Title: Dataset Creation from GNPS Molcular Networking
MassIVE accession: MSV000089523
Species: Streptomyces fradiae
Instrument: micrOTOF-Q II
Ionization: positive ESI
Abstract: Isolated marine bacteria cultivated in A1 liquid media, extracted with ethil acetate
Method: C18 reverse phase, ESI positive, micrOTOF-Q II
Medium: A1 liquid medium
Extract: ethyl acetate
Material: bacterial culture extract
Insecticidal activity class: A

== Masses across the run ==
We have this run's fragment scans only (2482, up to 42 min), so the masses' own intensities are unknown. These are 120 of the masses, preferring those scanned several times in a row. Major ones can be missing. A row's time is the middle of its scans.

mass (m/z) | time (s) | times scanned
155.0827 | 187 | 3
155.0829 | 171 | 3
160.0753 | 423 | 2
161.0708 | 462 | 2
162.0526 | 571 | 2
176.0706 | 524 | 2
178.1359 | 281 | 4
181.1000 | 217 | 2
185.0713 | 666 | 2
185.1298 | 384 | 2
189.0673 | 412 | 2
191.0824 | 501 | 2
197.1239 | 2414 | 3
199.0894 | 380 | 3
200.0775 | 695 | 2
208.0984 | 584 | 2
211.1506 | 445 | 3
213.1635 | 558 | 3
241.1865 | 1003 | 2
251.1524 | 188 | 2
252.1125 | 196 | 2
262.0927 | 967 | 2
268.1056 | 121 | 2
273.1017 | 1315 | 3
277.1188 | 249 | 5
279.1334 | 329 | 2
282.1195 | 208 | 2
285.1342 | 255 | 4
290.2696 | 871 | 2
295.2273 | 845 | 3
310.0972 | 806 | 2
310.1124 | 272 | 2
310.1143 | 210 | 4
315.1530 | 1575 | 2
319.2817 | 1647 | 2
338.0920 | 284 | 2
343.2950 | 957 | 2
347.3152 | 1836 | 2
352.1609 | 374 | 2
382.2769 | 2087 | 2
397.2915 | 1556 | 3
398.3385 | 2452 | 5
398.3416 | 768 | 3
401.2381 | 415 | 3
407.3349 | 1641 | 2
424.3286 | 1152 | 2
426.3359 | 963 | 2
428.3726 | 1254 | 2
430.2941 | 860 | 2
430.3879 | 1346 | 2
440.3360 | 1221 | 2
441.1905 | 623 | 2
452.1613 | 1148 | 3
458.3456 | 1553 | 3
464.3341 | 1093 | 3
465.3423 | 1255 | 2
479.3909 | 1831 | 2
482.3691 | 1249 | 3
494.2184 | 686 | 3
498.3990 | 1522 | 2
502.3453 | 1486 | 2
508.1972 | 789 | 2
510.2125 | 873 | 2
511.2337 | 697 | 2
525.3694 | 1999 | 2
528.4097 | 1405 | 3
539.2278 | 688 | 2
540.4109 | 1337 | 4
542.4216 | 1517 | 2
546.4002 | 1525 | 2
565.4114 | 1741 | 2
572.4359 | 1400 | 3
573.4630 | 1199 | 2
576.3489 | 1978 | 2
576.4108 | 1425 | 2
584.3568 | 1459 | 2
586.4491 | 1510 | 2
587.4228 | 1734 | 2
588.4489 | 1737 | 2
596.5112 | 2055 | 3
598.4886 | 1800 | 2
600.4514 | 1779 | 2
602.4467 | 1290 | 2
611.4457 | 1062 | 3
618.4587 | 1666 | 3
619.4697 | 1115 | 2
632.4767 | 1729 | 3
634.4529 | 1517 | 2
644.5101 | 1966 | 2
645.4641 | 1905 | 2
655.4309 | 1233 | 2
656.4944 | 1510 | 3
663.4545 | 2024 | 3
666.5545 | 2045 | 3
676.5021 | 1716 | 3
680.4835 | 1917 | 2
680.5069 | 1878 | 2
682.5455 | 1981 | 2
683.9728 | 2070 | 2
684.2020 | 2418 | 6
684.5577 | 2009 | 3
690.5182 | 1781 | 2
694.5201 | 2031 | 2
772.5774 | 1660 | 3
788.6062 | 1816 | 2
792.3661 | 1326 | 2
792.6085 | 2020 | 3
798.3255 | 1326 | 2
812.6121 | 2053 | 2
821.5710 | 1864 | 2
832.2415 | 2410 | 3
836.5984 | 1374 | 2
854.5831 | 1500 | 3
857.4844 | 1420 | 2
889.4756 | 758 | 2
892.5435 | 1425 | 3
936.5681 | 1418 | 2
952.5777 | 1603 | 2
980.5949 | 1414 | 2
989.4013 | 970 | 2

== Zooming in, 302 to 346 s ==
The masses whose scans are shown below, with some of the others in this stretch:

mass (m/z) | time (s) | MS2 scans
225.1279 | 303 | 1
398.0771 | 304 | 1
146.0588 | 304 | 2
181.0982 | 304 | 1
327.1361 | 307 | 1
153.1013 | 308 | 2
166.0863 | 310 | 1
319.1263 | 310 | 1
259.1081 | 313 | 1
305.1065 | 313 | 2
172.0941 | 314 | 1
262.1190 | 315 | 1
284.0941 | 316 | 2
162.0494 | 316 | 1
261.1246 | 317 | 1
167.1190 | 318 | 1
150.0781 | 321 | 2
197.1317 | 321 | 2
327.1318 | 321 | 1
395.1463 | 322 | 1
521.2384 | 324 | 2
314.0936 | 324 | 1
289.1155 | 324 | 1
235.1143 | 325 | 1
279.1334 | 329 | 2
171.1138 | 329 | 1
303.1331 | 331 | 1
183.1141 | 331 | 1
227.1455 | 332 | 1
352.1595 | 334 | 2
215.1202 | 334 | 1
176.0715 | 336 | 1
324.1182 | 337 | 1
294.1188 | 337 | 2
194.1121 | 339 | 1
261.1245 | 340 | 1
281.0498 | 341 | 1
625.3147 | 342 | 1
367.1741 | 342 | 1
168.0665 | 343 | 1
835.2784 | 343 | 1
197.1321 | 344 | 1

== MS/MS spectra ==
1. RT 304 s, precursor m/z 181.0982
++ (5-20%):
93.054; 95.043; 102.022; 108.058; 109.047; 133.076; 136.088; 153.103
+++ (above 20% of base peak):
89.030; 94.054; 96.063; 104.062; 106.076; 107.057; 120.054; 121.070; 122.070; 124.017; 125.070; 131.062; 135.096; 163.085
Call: The ion is C9H13N2O2+. A better scan would help confirm this.

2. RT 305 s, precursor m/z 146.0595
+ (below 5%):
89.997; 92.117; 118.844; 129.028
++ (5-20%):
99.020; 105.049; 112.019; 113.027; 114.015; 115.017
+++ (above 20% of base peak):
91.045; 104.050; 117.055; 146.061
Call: The ion is C9H8NO+. A better scan would help confirm this. Confidence 0.97.
Fragment ions:
m/z 146.061 C9H8NO+ precursor
m/z 104.050 C7H6N+ (loss of C2H2O)

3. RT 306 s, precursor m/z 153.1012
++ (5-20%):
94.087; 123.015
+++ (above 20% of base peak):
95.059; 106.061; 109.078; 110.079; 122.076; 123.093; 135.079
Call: The ion is C8H13N2O+. A better scan would help confirm this. Some main peaks are unassigned, so the spectrum may be mixed.

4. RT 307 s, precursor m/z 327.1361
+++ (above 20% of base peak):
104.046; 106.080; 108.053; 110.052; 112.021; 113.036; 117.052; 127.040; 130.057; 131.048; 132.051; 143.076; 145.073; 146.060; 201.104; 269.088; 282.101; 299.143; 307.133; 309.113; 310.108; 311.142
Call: Mass differences fit NH3 to 310.108. Fragments with one fitting formula: 117.052 C5H9O3+. Formula candidates: C15H23N2O4S+, score 0.38. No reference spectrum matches.

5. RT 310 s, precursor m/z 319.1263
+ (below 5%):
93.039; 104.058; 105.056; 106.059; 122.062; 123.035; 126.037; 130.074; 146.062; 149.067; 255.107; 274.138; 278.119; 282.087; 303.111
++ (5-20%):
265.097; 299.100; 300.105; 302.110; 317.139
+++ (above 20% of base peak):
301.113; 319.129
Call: Mass differences fit H2O to 301.113. Formula candidates: C17H17F2N2O2+, score 0.25. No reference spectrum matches.

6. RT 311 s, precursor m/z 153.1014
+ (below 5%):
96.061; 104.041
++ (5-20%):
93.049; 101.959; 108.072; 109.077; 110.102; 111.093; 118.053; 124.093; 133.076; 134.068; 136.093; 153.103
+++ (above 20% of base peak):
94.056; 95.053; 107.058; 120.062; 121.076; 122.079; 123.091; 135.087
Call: C8H13N2O+; most likely C8H12N2O as [M+H]+. No structure assigned. A better scan would help confirm this. Confidence 0.90.
Fragment ions:
m/z 153.103 C8H13N2O+ precursor
m/z 123.091 C7H11N2+ (loss of CH2O)
m/z 121.076 C7H9N2+ (loss of CH4O)
m/z 111.093 C6H11N2+ (loss of C2H2O)
m/z 109.077 C6H9N2+ (loss of C2H4O)
m/z 107.058 C6H7N2+ (loss of C2H6O)

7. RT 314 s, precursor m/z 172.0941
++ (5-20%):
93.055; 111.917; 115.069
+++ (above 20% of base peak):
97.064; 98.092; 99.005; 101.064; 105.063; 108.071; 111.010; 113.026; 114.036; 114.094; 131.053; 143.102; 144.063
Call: Mass differences fit C2H4 to 144.063, C2H2O3 to 98.092. No confident formula. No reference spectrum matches.

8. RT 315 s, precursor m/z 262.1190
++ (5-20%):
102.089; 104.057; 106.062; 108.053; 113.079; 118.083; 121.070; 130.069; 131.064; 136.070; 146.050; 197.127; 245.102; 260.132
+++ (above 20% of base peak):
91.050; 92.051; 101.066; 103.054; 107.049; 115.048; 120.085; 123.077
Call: Ion formula probably C13H16N3O3+. Confidence 0.59.
Fragment ions:
m/z 136.070 C3H10N3O3+
m/z 123.077 C3H11N2O3+
m/z 115.048 C4H7N2O2+
m/z 107.049 C7H7O+
m/z 103.054 C8H7+
m/z 102.089 C5H12NO+
m/z 91.050 C2H7N2O2+

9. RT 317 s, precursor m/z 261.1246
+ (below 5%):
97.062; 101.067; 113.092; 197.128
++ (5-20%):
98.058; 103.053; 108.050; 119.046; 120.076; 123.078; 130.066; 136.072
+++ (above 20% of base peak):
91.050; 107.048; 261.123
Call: [M+H]+ of C14H16N2O3: cyclo(tyrosyl-prolyl), O=C1NC(Cc2ccc(O)cc2)C(=O)N2CCCC12, or an isomer much like it. Confidence 0.95. Class: Carboxylic acids and derivatives.
Fragment ions:
m/z 261.123 C14H17N2O3+ precursor
m/z 123.078 C8H11O+
m/z 119.046 C3H7N2O3+
m/z 107.048 C7H7O+
m/z 103.053 C8H7+
m/z 98.058 C5H8NO+
m/z 91.050 C2H7N2O2+

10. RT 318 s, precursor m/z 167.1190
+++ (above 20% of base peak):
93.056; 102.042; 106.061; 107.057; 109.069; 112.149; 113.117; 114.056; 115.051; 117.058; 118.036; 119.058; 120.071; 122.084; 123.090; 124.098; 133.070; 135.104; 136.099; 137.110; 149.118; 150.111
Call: No confident formula. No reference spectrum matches.

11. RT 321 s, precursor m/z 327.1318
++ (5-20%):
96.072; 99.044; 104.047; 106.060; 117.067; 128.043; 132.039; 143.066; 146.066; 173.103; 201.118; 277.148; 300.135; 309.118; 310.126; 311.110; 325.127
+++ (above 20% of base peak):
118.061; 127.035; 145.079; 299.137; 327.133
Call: Mass differences fit H2O to 309.118, CO to 299.137. No confident formula. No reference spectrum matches.

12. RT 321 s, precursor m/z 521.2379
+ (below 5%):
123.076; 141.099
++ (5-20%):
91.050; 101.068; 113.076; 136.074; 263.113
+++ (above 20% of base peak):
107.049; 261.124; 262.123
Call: The ion is C28H33N4O6+. A better scan would help confirm this. Confidence 0.97.
Fragment ions:
m/z 263.113 C12H15N4O3+
m/z 262.123 C18H16NO+
m/z 136.074 C8H10NO+
m/z 107.049 C7H7O+
m/z 91.050 C2H7N2O2+

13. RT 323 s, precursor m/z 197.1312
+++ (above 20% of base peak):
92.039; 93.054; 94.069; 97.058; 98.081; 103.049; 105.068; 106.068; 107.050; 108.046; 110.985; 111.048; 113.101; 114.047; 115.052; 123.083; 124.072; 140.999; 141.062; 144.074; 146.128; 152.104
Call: Mass differences fit C3H9NO2 to 106.068. No confident formula. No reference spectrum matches.

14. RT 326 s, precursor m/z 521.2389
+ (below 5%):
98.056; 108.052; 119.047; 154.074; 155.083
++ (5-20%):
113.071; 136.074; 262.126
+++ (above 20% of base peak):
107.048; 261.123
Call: The ion is C28H33N4O6+. Confidence 0.99. Class: Carboxylic acids and derivatives.
Fragment ions:
m/z 136.074 C8H10NO+
m/z 113.071 C5H9N2O+
m/z 107.048 C7H7O+

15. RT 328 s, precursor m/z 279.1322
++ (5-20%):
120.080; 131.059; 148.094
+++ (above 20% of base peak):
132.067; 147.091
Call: Likely alpha-ribazole, Cc1cc2ncn(C3OC(CO)C(O)C3O)c2cc1C (C14H18N2O4, [M+H]+). A better scan would help confirm this. Confidence 0.76.
Structure candidates for C14H18N2O4 [M+H]+, most likely first:
alpha-ribazole, Cc1cc2ncn(C3OC(CO)C(O)C3O)c2cc1C 0.76
not listed 0.24
Fragment ions:
m/z 147.091 C9H11N2+
m/z 132.067 C5H10NO3+
m/z 131.059 C8H7N2+
m/z 120.080 C8H10N+

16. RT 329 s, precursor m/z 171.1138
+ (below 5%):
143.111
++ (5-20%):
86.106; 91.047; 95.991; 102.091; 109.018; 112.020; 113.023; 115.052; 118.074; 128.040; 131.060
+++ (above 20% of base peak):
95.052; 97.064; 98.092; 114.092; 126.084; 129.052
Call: Ion formula probably C8H15N2O2+. Some main peaks are unassigned, so the spectrum may be mixed.

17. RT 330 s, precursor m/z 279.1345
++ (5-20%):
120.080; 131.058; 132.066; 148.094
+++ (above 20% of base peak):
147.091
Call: Likely alpha-ribazole, Cc1cc2ncn(C3OC(CO)C(O)C3O)c2cc1C (C14H18N2O4, [M+H]+). Confidence 0.81. Class: Nucleoside and nucleotide analogues.
Structure candidates for C14H18N2O4 [M+H]+, most likely first:
alpha-ribazole, Cc1cc2ncn(C3OC(CO)C(O)C3O)c2cc1C 0.81
not listed 0.19
Fragment ions:
m/z 147.091 C9H11N2+
m/z 132.066 C5H10NO3+
m/z 131.058 C8H7N2+
m/z 120.080 C8H10N+

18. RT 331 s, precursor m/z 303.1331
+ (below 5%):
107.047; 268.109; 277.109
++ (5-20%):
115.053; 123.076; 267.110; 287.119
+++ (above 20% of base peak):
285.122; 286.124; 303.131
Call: Mass differences fit H2O to 285.122. Formula candidates: C17H17F2N2O+, score 0.80. Top candidate: [M+H]+ of C17H16F2N2O. If C17H17F2N2O+: assigned product ions: 285.122 C17H15F2N2+, 115.053 C9H7+. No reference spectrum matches.

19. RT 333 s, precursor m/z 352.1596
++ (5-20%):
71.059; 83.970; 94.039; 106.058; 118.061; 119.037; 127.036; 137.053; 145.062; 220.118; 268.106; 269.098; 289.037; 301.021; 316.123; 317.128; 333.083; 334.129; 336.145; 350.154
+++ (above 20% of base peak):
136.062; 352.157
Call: C15H22N5O5+; most likely C15H21N5O5 as [M+H]+. No structure assigned. A better scan would help confirm this. Confidence 0.78.
Fragment ions:
m/z 220.118 C10H14N5O+
m/z 118.061 C3H8N3O2+
m/z 94.039 C4H4N3+
m/z 71.059 C3H7N2+

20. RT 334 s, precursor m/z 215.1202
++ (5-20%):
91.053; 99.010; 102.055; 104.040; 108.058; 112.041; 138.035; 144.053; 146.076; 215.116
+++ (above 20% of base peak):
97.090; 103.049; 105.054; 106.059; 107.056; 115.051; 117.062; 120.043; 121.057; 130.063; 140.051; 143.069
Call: No confident formula. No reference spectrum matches.

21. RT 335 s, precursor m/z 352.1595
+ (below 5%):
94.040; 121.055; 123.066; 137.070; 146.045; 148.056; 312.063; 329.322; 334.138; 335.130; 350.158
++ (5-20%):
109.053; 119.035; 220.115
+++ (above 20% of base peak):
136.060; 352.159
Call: C15H22N5O5+; most likely C15H21N5O5 as [M+H]+. No structure assigned. Confidence 0.86. Class: Purine nucleosides.
Fragment ions:
m/z 352.159 C15H22N5O5+ precursor
m/z 137.070 C7H9N2O+
m/z 94.040 C4H4N3+

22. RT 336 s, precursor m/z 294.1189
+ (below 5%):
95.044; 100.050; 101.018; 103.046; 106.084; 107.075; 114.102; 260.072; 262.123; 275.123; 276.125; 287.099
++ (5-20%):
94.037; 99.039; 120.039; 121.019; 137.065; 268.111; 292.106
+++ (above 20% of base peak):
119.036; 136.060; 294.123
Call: C12H16N5O4+; most likely C12H15N5O4 as [M+H]+. No structure assigned. A better scan would help confirm this. Confidence 0.86.

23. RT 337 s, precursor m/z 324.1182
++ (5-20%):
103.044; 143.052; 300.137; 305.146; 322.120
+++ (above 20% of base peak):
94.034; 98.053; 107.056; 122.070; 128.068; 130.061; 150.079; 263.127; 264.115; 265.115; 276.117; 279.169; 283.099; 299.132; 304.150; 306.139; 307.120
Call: No confident formula. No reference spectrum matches.

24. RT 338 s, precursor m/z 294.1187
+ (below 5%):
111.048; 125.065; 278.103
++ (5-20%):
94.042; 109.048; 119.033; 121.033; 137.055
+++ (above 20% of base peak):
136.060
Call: C12H16N5O4+; most likely C12H15N5O4 as [M+H]+. No structure assigned. Confidence 0.93.
Structure candidates for C12H15N5O4 [M+H]+, most likely first:
C=CC1(n2cnc3c(N)ncnc32)OC(CO)C(O)C1O 0.07
C=CC1(O)C(O)C(CO)OC1n1cnc2c(N)ncnc21 0.03
not listed 0.90
Fragment ions:
m/z 137.055 C3H9N2O4+
m/z 109.048 C3H9O4+

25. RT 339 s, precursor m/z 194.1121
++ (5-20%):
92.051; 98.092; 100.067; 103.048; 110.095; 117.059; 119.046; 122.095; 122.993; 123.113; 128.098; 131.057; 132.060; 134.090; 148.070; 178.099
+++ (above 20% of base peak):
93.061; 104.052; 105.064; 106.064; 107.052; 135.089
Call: Mass differences fit C2H6O to 148.070, C2H4O2 to 134.090, C3H9NO2 to 103.048. Fragments with one fitting formula: 103.048 C3H7N2O2+. No confident formula. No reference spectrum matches.

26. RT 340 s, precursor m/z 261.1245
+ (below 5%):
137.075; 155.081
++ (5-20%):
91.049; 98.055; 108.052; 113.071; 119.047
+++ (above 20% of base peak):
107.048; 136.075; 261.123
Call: Tentative: cyclo(tyrosyl-prolyl) (C14H16N2O3, [M+H]+), c1cc(CC2N=C(O)C3CCCN3C2=O)ccc1O, or a close isomer. Compound class: Organic acids and derivatives / Carboxylic acids and derivatives.
Fragment ions:
m/z 261.123 C14H17N2O3+ precursor
m/z 155.081 C7H11N2O2+
m/z 136.075 C8H10NO+
m/z 119.047 C8H7O+
m/z 113.071 C5H9N2O+
m/z 107.048 C7H7O+
m/z 91.049 C2H7N2O2+

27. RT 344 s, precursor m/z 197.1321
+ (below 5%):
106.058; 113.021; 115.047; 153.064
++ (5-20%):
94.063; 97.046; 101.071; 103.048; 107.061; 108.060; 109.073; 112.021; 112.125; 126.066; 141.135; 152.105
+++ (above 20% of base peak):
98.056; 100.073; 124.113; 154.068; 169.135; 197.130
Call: Mass differences fit CO to 169.135. No confident formula. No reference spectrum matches.

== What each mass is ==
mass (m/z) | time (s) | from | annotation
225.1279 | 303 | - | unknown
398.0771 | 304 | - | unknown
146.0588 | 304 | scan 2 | probably C9H8NO+
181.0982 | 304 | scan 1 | probably C9H13N2O2+
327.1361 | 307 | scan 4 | unknown
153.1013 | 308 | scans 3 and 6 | probably C8H12N2O [M+H]+
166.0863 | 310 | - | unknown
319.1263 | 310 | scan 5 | unknown
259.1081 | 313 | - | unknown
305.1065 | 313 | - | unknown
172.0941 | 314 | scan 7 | unknown
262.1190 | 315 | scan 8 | tentatively C13H16N3O3+
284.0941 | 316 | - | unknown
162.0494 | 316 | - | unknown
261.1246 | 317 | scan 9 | cyclo(tyrosyl-prolyl) or an isomer, C14H16N2O3 [M+H]+
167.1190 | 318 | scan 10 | unknown
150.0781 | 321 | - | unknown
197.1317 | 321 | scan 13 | unknown
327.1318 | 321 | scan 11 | unknown
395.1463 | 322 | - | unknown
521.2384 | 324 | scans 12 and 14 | probably C28H33N4O6+
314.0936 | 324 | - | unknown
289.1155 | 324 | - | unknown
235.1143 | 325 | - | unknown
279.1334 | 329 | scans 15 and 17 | likely alpha-ribazole, C14H18N2O4 [M+H]+
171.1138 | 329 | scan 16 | tentatively C8H15N2O2+ (the spectrum may be mixed)
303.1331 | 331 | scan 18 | unknown
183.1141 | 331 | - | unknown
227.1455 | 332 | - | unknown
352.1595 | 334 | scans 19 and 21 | probably C15H21N5O5 [M+H]+
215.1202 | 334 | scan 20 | unknown
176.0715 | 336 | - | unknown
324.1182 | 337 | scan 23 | unknown
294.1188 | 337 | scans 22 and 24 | probably C12H15N5O4 [M+H]+
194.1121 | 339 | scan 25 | unknown
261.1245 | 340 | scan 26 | tentatively cyclo(tyrosyl-prolyl) or an isomer, C14H16N2O3 [M+H]+
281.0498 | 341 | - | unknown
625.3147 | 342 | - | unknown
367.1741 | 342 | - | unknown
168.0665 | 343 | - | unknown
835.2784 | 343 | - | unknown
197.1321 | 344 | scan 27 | unknown